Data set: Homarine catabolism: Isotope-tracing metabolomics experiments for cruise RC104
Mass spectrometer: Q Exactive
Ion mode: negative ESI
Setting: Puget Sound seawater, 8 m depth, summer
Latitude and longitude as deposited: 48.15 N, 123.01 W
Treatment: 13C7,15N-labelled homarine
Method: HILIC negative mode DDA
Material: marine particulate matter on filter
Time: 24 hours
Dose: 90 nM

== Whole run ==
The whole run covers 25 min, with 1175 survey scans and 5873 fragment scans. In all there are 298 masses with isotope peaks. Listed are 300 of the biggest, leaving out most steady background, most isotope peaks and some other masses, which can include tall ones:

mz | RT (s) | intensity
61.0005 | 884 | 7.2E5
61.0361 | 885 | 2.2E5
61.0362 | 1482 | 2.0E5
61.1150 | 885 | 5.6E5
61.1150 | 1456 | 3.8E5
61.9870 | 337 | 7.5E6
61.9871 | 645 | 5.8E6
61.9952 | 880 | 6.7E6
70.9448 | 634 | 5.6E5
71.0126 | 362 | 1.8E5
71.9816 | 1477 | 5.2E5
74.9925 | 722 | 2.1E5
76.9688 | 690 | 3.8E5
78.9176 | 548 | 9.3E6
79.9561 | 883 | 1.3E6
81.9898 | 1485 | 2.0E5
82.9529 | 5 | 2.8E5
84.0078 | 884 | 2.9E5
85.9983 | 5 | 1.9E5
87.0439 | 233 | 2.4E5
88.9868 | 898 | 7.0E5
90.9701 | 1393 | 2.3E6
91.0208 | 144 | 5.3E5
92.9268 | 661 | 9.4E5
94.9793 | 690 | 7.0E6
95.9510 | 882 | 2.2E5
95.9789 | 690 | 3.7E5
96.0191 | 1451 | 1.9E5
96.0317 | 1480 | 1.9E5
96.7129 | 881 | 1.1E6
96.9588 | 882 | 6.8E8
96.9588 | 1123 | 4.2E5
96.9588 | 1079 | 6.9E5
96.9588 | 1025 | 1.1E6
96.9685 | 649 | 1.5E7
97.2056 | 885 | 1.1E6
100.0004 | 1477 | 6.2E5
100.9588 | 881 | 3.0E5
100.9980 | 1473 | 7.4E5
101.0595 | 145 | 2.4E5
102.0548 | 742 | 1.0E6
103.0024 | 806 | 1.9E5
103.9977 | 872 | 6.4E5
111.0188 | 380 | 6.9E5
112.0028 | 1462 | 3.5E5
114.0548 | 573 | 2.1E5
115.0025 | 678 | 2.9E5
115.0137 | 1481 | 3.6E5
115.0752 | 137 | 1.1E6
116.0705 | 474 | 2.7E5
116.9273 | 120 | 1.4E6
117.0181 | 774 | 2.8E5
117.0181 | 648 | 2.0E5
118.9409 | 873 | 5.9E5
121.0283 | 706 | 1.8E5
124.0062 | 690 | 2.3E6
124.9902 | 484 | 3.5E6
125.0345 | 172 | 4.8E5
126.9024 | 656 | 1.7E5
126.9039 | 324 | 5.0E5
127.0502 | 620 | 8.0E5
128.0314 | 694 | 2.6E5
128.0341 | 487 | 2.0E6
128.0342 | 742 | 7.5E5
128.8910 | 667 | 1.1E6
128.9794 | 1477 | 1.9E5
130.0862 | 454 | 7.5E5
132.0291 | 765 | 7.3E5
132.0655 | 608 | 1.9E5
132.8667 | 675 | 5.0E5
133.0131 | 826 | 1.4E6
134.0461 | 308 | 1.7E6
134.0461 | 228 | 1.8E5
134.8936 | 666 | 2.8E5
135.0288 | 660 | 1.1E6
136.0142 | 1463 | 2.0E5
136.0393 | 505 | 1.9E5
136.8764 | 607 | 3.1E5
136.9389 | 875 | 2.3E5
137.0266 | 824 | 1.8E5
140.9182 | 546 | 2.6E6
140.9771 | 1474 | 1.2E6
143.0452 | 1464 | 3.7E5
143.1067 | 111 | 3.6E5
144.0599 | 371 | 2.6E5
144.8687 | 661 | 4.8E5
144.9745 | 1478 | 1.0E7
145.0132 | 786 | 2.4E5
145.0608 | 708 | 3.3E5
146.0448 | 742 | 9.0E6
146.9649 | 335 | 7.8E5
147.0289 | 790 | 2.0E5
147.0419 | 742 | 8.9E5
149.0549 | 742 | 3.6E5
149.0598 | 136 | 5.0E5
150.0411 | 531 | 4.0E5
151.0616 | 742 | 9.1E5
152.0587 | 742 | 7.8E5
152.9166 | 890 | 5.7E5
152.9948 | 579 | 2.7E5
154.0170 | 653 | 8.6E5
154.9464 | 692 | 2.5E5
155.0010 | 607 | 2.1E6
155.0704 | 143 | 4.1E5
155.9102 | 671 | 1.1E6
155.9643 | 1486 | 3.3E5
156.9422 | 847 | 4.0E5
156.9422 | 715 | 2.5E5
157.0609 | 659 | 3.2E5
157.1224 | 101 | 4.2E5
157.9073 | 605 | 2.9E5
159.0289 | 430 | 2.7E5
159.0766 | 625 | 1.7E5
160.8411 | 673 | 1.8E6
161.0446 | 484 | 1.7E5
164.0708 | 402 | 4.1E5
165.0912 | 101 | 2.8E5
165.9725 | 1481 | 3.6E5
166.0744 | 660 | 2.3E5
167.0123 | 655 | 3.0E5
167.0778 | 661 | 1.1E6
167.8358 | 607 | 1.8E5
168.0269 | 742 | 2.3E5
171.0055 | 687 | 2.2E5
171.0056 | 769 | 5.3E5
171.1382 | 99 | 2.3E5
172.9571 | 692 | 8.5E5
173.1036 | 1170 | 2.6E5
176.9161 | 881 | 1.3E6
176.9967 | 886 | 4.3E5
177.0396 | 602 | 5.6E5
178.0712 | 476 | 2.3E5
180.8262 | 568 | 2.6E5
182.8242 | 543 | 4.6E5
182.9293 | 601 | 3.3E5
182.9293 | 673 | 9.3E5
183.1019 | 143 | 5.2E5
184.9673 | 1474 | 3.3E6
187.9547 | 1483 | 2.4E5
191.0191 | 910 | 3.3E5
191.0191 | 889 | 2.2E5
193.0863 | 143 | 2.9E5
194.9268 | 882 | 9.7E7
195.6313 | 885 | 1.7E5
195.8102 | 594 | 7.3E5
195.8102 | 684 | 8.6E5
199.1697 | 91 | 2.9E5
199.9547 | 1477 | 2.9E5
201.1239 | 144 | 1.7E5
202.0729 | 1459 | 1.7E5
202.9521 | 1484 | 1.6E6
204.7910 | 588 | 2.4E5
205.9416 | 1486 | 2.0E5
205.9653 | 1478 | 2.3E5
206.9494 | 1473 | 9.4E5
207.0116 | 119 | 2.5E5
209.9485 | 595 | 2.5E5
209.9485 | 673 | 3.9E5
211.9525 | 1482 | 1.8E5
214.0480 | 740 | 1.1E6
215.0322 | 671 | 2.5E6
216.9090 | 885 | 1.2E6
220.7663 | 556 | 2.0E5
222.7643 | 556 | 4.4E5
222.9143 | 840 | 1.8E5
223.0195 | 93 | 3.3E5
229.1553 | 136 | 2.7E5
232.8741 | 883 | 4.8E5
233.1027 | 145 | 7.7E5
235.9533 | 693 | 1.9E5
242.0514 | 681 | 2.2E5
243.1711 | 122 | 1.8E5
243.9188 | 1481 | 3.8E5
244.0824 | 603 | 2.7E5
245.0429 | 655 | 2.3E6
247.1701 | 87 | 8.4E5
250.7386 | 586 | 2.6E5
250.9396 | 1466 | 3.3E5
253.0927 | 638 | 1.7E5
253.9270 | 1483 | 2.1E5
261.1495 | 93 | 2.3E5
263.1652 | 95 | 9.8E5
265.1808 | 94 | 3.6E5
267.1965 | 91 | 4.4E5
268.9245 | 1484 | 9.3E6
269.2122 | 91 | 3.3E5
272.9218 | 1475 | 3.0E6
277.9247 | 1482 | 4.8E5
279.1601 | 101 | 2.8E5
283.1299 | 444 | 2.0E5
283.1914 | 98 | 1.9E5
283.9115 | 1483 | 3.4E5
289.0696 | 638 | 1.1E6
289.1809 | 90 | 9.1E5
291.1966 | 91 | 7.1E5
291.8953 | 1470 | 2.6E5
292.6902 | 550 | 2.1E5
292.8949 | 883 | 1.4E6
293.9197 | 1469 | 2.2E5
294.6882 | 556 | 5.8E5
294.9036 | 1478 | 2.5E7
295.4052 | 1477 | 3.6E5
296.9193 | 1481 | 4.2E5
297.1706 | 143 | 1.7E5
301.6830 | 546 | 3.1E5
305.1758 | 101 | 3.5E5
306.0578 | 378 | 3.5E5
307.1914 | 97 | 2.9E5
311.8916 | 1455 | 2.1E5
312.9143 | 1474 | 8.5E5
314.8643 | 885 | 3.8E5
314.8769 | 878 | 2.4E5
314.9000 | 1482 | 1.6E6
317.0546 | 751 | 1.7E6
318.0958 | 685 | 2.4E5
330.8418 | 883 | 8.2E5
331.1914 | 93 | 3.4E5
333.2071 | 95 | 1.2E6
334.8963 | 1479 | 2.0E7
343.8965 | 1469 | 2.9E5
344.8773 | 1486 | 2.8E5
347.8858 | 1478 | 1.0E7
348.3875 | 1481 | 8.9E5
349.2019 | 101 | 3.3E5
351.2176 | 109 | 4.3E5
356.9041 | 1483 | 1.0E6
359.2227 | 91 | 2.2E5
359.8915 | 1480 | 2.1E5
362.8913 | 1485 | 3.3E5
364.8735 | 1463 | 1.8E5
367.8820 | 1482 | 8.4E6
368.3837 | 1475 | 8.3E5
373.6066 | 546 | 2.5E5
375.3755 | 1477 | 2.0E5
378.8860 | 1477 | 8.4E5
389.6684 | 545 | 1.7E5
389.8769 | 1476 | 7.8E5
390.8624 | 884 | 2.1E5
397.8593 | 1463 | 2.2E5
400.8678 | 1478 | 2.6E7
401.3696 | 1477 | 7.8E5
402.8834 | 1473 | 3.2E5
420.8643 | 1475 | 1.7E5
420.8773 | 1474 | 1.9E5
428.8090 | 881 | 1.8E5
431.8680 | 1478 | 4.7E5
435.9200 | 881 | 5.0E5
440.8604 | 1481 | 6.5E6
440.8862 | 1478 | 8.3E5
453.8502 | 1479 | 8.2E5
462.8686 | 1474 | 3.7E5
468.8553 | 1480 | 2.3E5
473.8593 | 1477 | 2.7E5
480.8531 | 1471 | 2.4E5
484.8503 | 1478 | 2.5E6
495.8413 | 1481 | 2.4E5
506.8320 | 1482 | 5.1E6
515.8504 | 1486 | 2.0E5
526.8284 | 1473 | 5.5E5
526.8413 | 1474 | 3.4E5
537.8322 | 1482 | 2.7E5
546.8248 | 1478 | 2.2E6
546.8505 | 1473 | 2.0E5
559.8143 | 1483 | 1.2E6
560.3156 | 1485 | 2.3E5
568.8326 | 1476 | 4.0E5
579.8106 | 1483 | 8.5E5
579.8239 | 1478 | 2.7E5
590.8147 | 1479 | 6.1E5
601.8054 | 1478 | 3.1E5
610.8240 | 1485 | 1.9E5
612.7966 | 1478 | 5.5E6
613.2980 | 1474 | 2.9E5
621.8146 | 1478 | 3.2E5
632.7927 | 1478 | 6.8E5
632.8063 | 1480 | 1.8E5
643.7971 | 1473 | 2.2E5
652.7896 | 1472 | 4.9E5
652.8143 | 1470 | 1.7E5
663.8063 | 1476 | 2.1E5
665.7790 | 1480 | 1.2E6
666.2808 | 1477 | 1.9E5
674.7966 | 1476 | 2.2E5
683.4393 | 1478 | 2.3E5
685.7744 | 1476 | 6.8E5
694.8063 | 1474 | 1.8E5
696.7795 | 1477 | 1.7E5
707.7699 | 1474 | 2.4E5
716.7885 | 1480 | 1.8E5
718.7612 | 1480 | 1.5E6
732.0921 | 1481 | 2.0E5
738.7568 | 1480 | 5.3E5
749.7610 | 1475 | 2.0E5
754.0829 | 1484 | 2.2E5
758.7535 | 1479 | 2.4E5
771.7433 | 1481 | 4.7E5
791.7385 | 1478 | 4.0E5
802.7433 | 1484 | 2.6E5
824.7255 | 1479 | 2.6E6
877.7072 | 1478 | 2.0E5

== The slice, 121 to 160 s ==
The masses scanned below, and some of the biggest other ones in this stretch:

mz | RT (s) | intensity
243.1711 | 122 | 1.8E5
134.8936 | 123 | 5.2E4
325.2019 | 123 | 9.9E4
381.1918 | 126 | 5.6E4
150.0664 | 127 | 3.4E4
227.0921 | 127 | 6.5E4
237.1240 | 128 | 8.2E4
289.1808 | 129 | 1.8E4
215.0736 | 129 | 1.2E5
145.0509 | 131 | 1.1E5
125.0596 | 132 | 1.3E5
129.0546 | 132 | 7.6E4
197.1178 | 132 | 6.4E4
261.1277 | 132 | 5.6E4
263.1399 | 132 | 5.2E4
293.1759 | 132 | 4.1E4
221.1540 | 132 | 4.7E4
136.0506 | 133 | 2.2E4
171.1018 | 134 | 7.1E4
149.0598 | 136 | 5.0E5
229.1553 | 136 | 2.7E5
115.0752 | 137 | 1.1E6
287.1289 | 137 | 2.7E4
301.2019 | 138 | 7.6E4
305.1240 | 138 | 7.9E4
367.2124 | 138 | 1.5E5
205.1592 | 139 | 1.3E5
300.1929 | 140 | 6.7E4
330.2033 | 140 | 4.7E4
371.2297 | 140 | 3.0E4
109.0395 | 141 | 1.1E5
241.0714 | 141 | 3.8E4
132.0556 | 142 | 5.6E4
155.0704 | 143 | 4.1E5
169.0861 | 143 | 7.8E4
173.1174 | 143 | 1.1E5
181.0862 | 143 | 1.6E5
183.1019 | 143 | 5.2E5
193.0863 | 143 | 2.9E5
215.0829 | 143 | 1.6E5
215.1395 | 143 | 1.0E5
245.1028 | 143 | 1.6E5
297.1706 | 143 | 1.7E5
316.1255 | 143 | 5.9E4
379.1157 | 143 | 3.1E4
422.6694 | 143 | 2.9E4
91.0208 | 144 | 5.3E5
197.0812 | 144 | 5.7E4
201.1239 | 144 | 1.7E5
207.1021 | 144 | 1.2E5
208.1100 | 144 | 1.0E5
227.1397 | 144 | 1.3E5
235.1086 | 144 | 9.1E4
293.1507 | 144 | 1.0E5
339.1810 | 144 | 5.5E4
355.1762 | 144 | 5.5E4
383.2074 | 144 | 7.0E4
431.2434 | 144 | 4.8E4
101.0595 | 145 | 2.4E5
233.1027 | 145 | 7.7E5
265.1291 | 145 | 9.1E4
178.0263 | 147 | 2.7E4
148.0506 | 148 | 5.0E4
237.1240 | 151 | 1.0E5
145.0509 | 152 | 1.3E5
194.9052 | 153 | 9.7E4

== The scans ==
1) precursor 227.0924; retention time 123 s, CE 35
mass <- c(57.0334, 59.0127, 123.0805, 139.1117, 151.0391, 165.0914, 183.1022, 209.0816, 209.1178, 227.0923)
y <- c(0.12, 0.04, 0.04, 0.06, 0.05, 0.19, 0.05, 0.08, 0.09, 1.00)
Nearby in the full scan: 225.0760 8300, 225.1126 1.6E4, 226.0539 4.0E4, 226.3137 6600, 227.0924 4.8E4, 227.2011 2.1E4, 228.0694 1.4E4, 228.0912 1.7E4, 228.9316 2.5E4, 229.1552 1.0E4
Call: Fragments with one fitting formula: 139.1117 C9H15O-, 123.0805 C8H11O-, 59.0127 C2H3O2-, 57.0334 C3H5O-.

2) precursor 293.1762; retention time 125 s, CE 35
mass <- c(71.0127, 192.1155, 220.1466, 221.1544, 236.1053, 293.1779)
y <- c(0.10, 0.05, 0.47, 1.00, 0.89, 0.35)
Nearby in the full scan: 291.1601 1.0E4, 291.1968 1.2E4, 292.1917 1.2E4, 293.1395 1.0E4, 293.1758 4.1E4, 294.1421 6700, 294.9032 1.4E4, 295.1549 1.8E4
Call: Ion formula C17H25O4-; adduct and structure open. A better scan would help confirm this.

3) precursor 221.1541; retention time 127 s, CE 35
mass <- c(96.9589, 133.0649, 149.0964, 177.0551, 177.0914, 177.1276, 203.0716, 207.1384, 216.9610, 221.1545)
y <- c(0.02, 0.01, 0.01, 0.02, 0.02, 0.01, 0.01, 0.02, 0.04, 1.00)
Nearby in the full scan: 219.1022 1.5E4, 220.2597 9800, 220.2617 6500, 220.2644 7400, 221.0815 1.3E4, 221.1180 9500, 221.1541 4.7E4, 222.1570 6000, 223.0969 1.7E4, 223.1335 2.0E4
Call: Fragments with one fitting formula: 149.0964 C10H13O-.

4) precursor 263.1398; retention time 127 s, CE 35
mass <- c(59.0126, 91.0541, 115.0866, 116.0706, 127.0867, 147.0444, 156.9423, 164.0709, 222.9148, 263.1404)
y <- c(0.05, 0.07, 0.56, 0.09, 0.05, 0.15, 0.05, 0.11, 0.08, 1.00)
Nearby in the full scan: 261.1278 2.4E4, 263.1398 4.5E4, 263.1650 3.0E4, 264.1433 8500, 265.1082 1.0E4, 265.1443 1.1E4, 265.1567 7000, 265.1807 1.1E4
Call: Ranked ion formulas (unconfirmed): C14H19N2O3-, score 0.52. Top candidate: [M-H]- of C14H20N2O3. Under C14H19N2O3-: assigned ions: 164.0709 C9H10NO2-, 147.0444 C9H7O2-, 127.0867 C6H11N2O-, 116.0706 C5H10NO2-, 115.0866 C5H11N2O-, 91.0541 C7H7-, 59.0126 C2H3O2-. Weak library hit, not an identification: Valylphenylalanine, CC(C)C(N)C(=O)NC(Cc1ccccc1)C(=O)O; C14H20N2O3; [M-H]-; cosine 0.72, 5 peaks.

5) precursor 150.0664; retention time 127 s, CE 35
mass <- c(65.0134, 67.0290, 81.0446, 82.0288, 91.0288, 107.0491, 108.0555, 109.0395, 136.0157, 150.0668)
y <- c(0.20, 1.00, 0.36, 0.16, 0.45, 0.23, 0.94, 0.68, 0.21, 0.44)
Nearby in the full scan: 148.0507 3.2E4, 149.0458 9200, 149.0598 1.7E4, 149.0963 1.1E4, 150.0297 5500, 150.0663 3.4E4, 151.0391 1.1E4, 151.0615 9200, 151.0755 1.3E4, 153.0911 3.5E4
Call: Losses from the precursor: C2H2O to 108.0555. Fragments with one fitting formula: 109.0395 C5H5N2O-, 108.0555 C5H6N3-, 107.0491 C7H7O-, 91.0288 C5H3N2-, 82.0288 C4H4NO-, 81.0446 C4H5N2-, 67.0290 C3H3N2-.

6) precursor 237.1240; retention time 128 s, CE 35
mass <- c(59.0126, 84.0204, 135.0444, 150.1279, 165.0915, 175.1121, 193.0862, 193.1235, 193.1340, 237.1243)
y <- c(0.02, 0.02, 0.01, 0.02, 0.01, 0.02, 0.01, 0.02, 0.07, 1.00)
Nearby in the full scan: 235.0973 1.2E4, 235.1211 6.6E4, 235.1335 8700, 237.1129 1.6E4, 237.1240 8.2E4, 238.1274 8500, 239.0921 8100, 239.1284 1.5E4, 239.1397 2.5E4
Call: Fragments with one fitting formula: 150.1279 C10H16N-.

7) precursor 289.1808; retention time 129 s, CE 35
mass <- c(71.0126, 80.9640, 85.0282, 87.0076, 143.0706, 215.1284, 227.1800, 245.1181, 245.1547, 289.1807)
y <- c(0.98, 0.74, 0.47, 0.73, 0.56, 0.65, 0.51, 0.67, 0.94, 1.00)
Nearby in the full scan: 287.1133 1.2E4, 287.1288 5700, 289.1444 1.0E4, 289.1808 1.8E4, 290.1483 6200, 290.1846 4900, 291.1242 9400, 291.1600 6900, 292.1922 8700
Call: Best ion formula, uncertain: C18H25O3-.

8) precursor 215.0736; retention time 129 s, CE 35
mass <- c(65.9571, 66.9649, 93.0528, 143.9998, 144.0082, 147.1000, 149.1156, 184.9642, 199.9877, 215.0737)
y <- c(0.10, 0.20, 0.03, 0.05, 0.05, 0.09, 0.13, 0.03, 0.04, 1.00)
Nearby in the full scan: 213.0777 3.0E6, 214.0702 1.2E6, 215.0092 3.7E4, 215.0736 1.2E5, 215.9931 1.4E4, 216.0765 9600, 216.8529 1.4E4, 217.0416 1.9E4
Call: Unassigned.

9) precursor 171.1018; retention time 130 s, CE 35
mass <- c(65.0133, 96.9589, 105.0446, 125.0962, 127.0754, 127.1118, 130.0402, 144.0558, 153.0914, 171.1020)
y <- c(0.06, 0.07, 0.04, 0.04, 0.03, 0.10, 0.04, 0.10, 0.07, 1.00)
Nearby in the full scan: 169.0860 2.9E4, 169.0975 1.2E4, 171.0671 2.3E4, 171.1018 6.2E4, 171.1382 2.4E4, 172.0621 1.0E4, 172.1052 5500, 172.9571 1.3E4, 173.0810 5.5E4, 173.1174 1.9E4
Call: Ion formula C9H15O3-; adduct and structure open. A better scan would help confirm this.
Assigned peaks:
125.0962: C8H13O- (CH2O2 lost)
127.0754: C7H11O2- (C2H4O lost)
127.1118: C8H15O- (CO2 lost)
153.0914: C9H13O2- (H2O lost)
171.1020: C9H15O3- (precursor)

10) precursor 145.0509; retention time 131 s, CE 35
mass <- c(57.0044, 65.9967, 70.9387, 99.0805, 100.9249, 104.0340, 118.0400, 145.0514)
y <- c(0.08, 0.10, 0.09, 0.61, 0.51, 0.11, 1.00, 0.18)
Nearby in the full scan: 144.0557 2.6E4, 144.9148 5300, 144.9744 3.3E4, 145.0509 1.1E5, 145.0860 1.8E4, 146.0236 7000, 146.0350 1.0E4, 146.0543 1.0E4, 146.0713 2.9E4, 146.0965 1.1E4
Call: Ion formula C6H9O4-; adduct and structure open. A better scan would help confirm this. Much of the strong signal is not assigned to this ion.

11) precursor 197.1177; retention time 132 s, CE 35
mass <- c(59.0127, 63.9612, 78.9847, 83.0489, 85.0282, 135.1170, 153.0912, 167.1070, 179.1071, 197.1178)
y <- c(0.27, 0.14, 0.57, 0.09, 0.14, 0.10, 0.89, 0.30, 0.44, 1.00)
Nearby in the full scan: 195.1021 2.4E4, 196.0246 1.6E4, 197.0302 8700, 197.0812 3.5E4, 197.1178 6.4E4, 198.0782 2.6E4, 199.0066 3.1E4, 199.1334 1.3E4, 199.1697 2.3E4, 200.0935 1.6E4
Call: Fragments with one fitting formula: 153.0912 C9H13O2-, 135.1170 C10H15-, 85.0282 C4H5O2-, 59.0127 C2H3O2-.

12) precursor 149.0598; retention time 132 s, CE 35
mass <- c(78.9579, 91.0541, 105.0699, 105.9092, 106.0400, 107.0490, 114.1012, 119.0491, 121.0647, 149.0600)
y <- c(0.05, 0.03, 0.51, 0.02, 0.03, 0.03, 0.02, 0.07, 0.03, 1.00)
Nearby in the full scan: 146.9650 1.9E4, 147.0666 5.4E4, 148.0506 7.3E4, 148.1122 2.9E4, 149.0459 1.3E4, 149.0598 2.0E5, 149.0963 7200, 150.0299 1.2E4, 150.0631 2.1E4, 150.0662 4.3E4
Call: Losses from the precursor: CH2O to 119.0491, CO2 to 105.0699. Fragments with one fitting formula: 121.0647 C8H9O-, 107.0490 C7H7O-, 106.0400 C5H4N3-, 105.0699 C8H9-, 91.0541 C7H7-.

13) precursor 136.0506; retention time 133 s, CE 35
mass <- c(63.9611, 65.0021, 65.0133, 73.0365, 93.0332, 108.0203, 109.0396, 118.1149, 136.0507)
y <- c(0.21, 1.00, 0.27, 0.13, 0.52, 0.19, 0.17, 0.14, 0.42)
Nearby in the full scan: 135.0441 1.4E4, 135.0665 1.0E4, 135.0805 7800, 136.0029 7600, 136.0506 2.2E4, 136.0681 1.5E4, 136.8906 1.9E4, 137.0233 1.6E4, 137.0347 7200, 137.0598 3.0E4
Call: Fragments with one fitting formula: 109.0396 C5H5N2O-. The spectrum may be mixed.

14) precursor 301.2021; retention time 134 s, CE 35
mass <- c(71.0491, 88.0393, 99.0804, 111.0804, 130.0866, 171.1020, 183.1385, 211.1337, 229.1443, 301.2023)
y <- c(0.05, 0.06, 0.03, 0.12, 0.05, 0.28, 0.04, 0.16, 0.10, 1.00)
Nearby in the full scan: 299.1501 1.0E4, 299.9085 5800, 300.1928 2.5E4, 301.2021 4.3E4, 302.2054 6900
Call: Fragments with one fitting formula: 111.0804 C7H11O-, 99.0804 C6H11O-, 88.0393 C3H6NO2-.

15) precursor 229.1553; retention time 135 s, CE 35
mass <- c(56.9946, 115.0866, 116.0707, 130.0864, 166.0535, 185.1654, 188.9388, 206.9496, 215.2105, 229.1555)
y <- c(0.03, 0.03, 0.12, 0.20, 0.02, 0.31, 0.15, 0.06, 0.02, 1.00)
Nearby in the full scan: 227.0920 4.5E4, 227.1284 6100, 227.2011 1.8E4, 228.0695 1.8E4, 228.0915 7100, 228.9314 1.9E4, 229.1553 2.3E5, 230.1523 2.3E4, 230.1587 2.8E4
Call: Fragments with one fitting formula: 130.0864 C6H12NO2-, 116.0707 C5H10NO2-, 115.0866 C5H11N2O-.

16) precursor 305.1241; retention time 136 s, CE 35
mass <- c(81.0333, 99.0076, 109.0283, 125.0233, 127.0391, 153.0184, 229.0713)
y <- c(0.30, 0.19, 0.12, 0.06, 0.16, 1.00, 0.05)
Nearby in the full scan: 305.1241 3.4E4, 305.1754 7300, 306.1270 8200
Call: Best ion formula, uncertain: C13H21O8-.
Assigned peaks:
81.0333: C5H5O-
99.0076: C4H3O3-
109.0283: C6H5O2-
125.0233: C6H5O3-
127.0391: C6H7O3-
153.0184: C7H5O4-

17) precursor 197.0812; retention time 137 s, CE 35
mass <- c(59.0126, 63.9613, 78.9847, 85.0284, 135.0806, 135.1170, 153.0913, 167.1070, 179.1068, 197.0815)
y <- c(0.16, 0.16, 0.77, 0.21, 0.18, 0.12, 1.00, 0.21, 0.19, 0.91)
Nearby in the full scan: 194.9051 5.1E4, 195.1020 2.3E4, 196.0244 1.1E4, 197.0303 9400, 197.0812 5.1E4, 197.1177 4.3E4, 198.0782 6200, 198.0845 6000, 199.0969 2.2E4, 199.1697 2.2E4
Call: Best ion formula, uncertain: C10H13O4-. The spectrum may be mixed.
Assigned peaks:
59.0126: C2H3O2-
85.0284: C4H5O2-
135.0806: C9H11O- (CH2O3 lost)
153.0913: C9H13O2- (CO2 lost)
197.0815: C10H13O4- (precursor)

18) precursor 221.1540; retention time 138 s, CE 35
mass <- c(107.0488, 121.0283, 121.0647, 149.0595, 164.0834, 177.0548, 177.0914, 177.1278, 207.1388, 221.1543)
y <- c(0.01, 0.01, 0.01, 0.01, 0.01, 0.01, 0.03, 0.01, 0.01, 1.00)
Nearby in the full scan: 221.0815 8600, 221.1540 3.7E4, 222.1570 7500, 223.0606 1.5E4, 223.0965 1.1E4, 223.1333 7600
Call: Fragments with one fitting formula: 121.0647 C8H9O-.

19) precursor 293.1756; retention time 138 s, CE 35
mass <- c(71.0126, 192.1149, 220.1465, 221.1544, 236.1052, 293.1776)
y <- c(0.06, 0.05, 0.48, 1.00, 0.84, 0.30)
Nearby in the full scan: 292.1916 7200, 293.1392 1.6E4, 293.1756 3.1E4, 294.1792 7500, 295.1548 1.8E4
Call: Ion formula C17H25O4-; adduct and structure open. A better scan would help confirm this.

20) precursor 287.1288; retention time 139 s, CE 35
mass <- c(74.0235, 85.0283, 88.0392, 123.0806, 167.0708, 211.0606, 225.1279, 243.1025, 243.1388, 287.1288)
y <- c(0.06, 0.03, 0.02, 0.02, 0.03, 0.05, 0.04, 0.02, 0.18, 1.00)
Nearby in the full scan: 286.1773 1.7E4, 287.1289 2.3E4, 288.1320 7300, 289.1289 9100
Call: Fragments with one fitting formula: 123.0806 C8H11O-, 85.0283 C4H5O2-, 74.0235 C2H4NO2-. Possible markers: 74.0235 (glycinate).

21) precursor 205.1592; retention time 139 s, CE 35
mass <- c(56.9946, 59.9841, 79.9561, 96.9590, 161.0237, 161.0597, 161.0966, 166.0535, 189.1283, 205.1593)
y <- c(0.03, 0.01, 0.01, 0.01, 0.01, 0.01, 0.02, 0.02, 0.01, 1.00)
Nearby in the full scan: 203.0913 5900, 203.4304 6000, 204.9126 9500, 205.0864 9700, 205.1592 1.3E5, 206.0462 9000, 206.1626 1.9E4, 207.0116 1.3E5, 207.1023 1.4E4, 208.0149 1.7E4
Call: Best ion formula, uncertain: C14H21O-. May be an in-source fragment.

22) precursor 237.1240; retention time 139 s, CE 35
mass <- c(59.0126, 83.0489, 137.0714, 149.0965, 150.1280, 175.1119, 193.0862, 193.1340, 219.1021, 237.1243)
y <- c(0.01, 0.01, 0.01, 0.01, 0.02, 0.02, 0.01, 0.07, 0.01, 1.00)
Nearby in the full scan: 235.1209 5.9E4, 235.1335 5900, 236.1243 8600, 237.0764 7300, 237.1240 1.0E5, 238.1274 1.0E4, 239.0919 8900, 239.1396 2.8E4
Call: Fragments with one fitting formula: 150.1280 C10H16N-, 137.0714 C7H9N2O-, 59.0126 C2H3O2-.

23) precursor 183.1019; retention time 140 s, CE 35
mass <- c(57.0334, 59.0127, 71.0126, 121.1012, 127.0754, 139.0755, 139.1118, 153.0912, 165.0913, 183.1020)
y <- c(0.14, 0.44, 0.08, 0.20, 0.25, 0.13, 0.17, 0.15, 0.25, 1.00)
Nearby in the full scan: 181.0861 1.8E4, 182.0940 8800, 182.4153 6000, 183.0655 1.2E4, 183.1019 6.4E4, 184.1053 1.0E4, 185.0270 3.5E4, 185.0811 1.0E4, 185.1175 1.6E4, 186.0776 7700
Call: Best ion formula, uncertain: C10H15O3-. May be an in-source fragment.
Assigned peaks:
57.0334: C3H5O-
59.0127: C2H3O2-
71.0126: C3H3O2-
121.1012: C9H13- (CH2O3 lost)
127.0754: C7H11O2- (C3H4O lost)
139.0755: C8H11O2- (C2H4O lost)
139.1118: C9H15O- (CO2 lost)
153.0912: C9H13O2- (CH2O lost)
165.0913: C10H13O2- (H2O lost)
183.1020: C10H15O3- (precursor)

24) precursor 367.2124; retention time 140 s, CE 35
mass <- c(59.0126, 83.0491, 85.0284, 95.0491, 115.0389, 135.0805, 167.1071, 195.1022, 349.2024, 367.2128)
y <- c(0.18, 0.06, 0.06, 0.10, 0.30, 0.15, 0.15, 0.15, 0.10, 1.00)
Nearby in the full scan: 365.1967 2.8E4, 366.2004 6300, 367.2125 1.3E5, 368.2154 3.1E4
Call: Fragments with one fitting formula: 135.0805 C9H11O-, 115.0389 C5H7O3-, 95.0491 C6H7O-, 85.0284 C4H5O2-, 83.0491 C5H7O-, 59.0126 C2H3O2-.

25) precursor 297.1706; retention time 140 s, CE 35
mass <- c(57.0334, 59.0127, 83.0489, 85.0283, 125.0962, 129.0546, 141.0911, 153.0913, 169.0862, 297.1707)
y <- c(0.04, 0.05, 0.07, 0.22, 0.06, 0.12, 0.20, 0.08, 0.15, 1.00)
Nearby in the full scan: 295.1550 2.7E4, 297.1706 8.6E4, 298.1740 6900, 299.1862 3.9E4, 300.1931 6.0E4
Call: Fragments with one fitting formula: 153.0913 C9H13O2-, 141.0911 C8H13O2-, 129.0546 C6H9O3-, 125.0962 C8H13O-, 85.0283 C4H5O2-, 59.0127 C2H3O2-, 57.0334 C3H5O-.

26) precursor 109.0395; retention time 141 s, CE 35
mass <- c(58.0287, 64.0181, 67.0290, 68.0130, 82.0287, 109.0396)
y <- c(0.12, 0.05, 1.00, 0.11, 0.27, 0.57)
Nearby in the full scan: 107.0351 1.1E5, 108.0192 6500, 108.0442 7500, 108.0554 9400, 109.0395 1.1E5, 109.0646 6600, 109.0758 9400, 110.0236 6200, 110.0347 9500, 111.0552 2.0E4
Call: Losses from the precursor: HCN to 82.0287, C2H2O to 67.0290. Fragments with one fitting formula: 82.0287 C4H4NO-, 68.0130 C3H2NO-, 67.0290 C3H3N2-, 64.0181 C4H2N-.

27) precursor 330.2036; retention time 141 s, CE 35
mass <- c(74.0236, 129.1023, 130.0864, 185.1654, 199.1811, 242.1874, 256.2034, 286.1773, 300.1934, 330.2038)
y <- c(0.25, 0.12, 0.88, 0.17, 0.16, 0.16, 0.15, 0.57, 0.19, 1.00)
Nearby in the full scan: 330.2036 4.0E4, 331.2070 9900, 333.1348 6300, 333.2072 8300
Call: Fragments with one fitting formula: 130.0864 C6H12NO2-, 129.1023 C6H13N2O-, 74.0236 C2H4NO2-. Possible markers: 74.0236 (glycinate).

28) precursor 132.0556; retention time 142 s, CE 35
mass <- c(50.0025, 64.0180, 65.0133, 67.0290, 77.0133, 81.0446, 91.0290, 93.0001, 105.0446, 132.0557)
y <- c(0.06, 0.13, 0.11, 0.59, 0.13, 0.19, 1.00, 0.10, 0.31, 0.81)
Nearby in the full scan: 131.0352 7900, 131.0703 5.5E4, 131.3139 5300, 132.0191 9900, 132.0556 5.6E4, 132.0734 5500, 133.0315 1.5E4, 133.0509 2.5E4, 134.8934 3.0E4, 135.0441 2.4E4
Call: Losses from the precursor: HCN to 105.0446. Fragments with one fitting formula: 105.0446 C6H5N2-, 91.0290 C5H3N2-, 64.0180 C4H2N-.

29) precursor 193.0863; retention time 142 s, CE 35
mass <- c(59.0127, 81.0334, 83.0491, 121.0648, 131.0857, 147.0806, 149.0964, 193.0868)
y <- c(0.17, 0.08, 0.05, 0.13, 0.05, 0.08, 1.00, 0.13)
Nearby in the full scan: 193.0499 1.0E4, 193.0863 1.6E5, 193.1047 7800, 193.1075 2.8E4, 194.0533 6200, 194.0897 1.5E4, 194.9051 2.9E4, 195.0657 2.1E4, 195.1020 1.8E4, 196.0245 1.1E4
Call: Best ion formula, uncertain: C11H13O3-.
Assigned peaks:
59.0127: C2H3O2-
81.0334: C5H5O-
83.0491: C5H7O-
121.0648: C8H9O- (C3H4O2 lost)
131.0857: C10H11- (CH2O3 lost)
147.0806: C10H11O- (CH2O2 lost)
149.0964: C10H13O- (CO2 lost)
193.0868: C11H13O3- (precursor)

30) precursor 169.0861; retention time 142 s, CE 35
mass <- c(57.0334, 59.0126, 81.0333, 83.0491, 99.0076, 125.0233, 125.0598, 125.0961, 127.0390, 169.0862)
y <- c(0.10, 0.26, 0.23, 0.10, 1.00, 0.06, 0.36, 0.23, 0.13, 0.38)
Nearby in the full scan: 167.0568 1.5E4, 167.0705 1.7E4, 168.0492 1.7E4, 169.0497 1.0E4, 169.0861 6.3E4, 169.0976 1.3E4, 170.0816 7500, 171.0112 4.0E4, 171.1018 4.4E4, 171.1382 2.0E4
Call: Best ion formula, uncertain: C9H13O3-. May be an in-source fragment.
Assigned peaks:
57.0334: C3H5O-
59.0126: C2H3O2-
81.0333: C5H5O- (C4H8O2 lost)
83.0491: C5H7O- (C4H6O2 lost)
99.0076: C4H3O3- (C5H10 lost)
125.0233: C6H5O3- (C3H8 lost)
125.0598: C7H9O2- (C2H4O lost)
125.0961: C8H13O- (CO2 lost)
127.0390: C6H7O3- (C3H6 lost)
169.0862: C9H13O3- (precursor)

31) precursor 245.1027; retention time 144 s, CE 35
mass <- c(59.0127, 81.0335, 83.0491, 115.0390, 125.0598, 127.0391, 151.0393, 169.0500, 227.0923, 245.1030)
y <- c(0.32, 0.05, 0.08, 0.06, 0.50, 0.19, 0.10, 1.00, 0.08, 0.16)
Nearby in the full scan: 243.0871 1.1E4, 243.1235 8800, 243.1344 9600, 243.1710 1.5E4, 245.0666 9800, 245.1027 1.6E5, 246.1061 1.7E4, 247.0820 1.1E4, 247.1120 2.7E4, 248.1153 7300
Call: Best ion formula, uncertain: C11H17O6-.
Assigned peaks:
59.0127: C2H3O2-
81.0335: C5H5O-
83.0491: C5H7O-
115.0390: C5H7O3-
125.0598: C7H9O2-
127.0391: C6H7O3-
151.0393: C8H7O3-
169.0500: C8H9O4- (C3H8O2 lost)
245.1030: C11H17O6- (precursor)

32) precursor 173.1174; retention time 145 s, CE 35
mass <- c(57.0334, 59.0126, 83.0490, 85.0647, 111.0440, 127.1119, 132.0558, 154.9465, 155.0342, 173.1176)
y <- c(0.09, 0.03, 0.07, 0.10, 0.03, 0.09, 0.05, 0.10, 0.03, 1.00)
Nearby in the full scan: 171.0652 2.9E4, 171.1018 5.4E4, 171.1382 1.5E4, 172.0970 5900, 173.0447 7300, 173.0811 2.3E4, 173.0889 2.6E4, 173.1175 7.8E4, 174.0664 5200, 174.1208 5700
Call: Losses from the precursor: CH2O2 to 127.1119. Fragments with one fitting formula: 127.1119 C8H15O-, 59.0126 C2H3O2-, 57.0334 C3H5O-.

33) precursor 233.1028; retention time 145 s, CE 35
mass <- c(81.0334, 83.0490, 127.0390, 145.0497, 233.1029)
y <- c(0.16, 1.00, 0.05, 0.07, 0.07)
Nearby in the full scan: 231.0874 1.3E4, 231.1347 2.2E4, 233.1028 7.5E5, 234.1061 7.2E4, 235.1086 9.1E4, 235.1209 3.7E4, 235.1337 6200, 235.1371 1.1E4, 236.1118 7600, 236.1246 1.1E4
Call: Best ion formula, uncertain: C10H17O6-.
Chance of each structure for C10H18O6 [M-H]-:
6-[2-(2-hydroxyethoxy)ethoxy]-6-oxohexanoic acid, O=C(O)CCCCC(=O)OCCOCCO: 16%
6-(2,4-dihydroxybutoxy)-6-oxohexanoic acid, O=C(O)CCCCC(=O)OCC(O)CCO: 3%
not listed: 81%
Assigned peaks:
81.0334: C5H5O-
83.0490: C5H7O-
127.0390: C6H7O3-
145.0497: C6H9O4- (C4H8O2 lost)
233.1029: C10H17O6- (precursor)

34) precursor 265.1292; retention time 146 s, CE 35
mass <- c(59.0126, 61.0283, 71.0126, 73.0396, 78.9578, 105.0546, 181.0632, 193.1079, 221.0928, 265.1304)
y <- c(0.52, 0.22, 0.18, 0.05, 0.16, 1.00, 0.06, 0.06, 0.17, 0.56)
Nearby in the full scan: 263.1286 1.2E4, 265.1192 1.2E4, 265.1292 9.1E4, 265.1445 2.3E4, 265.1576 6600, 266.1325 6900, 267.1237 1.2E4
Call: Ranked ion formulas (unconfirmed): C11H21O7-, score 0.89. Top candidate: [M-H]- of C11H22O7. Under C11H21O7-: fragment formulas: 105.0546 C4H9O3-, 71.0126 C3H3O2-, 61.0283 C2H5O2-, 59.0126 C2H3O2-.

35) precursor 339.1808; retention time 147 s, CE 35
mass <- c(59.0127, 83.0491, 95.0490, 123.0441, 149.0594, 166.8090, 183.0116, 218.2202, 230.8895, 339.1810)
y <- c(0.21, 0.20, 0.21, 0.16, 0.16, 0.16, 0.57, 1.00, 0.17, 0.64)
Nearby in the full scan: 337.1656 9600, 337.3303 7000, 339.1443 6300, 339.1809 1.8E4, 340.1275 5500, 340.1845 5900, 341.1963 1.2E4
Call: Best ion formula, uncertain: C18H27O6-.

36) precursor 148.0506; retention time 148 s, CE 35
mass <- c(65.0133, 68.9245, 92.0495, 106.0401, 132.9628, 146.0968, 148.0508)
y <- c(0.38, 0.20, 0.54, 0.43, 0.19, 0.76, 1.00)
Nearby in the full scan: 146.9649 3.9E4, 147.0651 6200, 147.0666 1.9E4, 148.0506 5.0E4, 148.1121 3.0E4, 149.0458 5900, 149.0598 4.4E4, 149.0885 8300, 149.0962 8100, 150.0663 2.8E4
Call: Losses from the precursor: C2H2O to 106.0401. Fragments with one fitting formula: 106.0401 C5H4N3-, 92.0495 C6H6N-.

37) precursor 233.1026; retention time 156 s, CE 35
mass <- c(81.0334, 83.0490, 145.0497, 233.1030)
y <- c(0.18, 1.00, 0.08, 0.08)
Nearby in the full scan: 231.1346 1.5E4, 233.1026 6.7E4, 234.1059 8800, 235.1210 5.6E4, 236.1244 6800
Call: Best ion formula, uncertain: C10H17O6-. Class: Hydroxy acids and derivatives.
Chance of each structure for C10H18O6 [M-H]-:
6-[2-(2-hydroxyethoxy)ethoxy]-6-oxohexanoic acid, O=C(O)CCCCC(=O)OCCOCCO: 16%
6-(2,4-dihydroxybutoxy)-6-oxohexanoic acid, O=C(O)CCCCC(=O)OCC(O)CCO: 3%
not listed: 81%
Assigned peaks:
81.0334: C5H5O-
83.0490: C5H7O-
145.0497: C6H9O4- (C4H8O2 lost)
233.1030: C10H17O6- (precursor)

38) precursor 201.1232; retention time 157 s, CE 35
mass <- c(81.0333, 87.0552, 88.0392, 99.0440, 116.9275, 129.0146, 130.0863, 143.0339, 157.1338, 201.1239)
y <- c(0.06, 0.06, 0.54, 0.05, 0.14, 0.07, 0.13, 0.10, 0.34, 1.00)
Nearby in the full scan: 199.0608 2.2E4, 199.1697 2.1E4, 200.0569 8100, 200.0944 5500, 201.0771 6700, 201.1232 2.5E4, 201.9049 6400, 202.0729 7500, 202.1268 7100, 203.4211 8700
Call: Fragments with one fitting formula: 130.0863 C6H12NO2-, 99.0440 C5H7O2-, 88.0392 C3H6NO2-, 87.0552 C3H7N2O-.

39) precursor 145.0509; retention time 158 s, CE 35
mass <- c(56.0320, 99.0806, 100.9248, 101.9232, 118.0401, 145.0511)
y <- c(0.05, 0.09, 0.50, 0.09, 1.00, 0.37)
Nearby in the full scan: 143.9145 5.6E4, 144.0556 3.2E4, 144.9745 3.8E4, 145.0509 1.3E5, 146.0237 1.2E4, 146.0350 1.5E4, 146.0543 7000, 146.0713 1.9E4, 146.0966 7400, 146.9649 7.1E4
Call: Losses from the precursor: HCN to 118.0401. Fragments with one fitting formula: 118.0401 C6H4N3-.

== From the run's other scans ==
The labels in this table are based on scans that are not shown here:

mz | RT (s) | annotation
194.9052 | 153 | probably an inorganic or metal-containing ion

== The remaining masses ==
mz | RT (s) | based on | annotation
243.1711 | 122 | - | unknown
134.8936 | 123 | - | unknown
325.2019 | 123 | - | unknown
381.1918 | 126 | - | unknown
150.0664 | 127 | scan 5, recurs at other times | unknown (perhaps background, or a peak's tail)
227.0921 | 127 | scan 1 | unknown
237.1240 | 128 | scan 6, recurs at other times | unknown (perhaps background, or a peak's tail)
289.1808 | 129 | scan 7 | tentatively C18H25O3-
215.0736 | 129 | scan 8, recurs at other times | unknown (perhaps background, or a peak's tail)
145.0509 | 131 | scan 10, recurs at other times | probably C6H9O4- (the spectrum may be mixed) (perhaps background, or a peak's tail)
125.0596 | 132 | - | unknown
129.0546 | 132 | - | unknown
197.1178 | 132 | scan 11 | unknown
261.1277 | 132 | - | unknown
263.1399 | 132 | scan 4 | unknown
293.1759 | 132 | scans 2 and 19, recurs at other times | probably C17H25O4- (perhaps background, or a peak's tail)
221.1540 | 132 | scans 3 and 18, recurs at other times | unknown (perhaps background, or a peak's tail)
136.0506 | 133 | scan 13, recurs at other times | unknown (perhaps background, or a peak's tail)
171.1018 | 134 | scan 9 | probably C9H15O3-
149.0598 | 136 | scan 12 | unknown
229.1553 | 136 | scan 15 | unknown
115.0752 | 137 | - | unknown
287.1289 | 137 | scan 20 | unknown
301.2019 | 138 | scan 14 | unknown
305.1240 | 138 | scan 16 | tentatively C13H21O8-
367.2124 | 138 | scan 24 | unknown
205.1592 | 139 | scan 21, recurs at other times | tentatively C14H21O- (perhaps background, or a peak's tail)
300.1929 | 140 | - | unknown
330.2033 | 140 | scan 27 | unknown
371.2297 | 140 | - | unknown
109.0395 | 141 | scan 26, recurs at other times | unknown (perhaps background, or a peak's tail)
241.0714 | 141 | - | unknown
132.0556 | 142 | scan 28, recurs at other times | unknown (perhaps background, or a peak's tail)
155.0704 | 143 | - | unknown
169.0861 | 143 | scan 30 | tentatively C9H13O3-
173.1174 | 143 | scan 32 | unknown
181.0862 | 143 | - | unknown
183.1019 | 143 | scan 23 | tentatively C10H15O3-
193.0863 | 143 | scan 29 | tentatively C11H13O3-
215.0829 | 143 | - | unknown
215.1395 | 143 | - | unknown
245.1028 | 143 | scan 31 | tentatively C11H17O6-
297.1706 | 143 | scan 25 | unknown
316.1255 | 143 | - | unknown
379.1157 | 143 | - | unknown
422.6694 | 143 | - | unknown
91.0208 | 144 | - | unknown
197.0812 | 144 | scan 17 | tentatively C10H13O4- (the spectrum may be mixed)
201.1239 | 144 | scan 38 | unknown
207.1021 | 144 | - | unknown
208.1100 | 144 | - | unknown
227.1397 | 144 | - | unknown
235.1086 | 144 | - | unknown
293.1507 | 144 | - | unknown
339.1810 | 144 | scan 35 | tentatively C18H27O6-
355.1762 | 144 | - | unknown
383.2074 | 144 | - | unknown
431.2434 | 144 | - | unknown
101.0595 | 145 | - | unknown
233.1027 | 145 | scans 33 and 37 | tentatively C10H17O6-
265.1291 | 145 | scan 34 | unknown
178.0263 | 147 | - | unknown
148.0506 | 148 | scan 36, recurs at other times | unknown (perhaps background, or a peak's tail)
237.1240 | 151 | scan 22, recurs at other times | unknown (perhaps background, or a peak's tail)
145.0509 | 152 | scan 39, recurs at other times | unknown (perhaps background, or a peak's tail)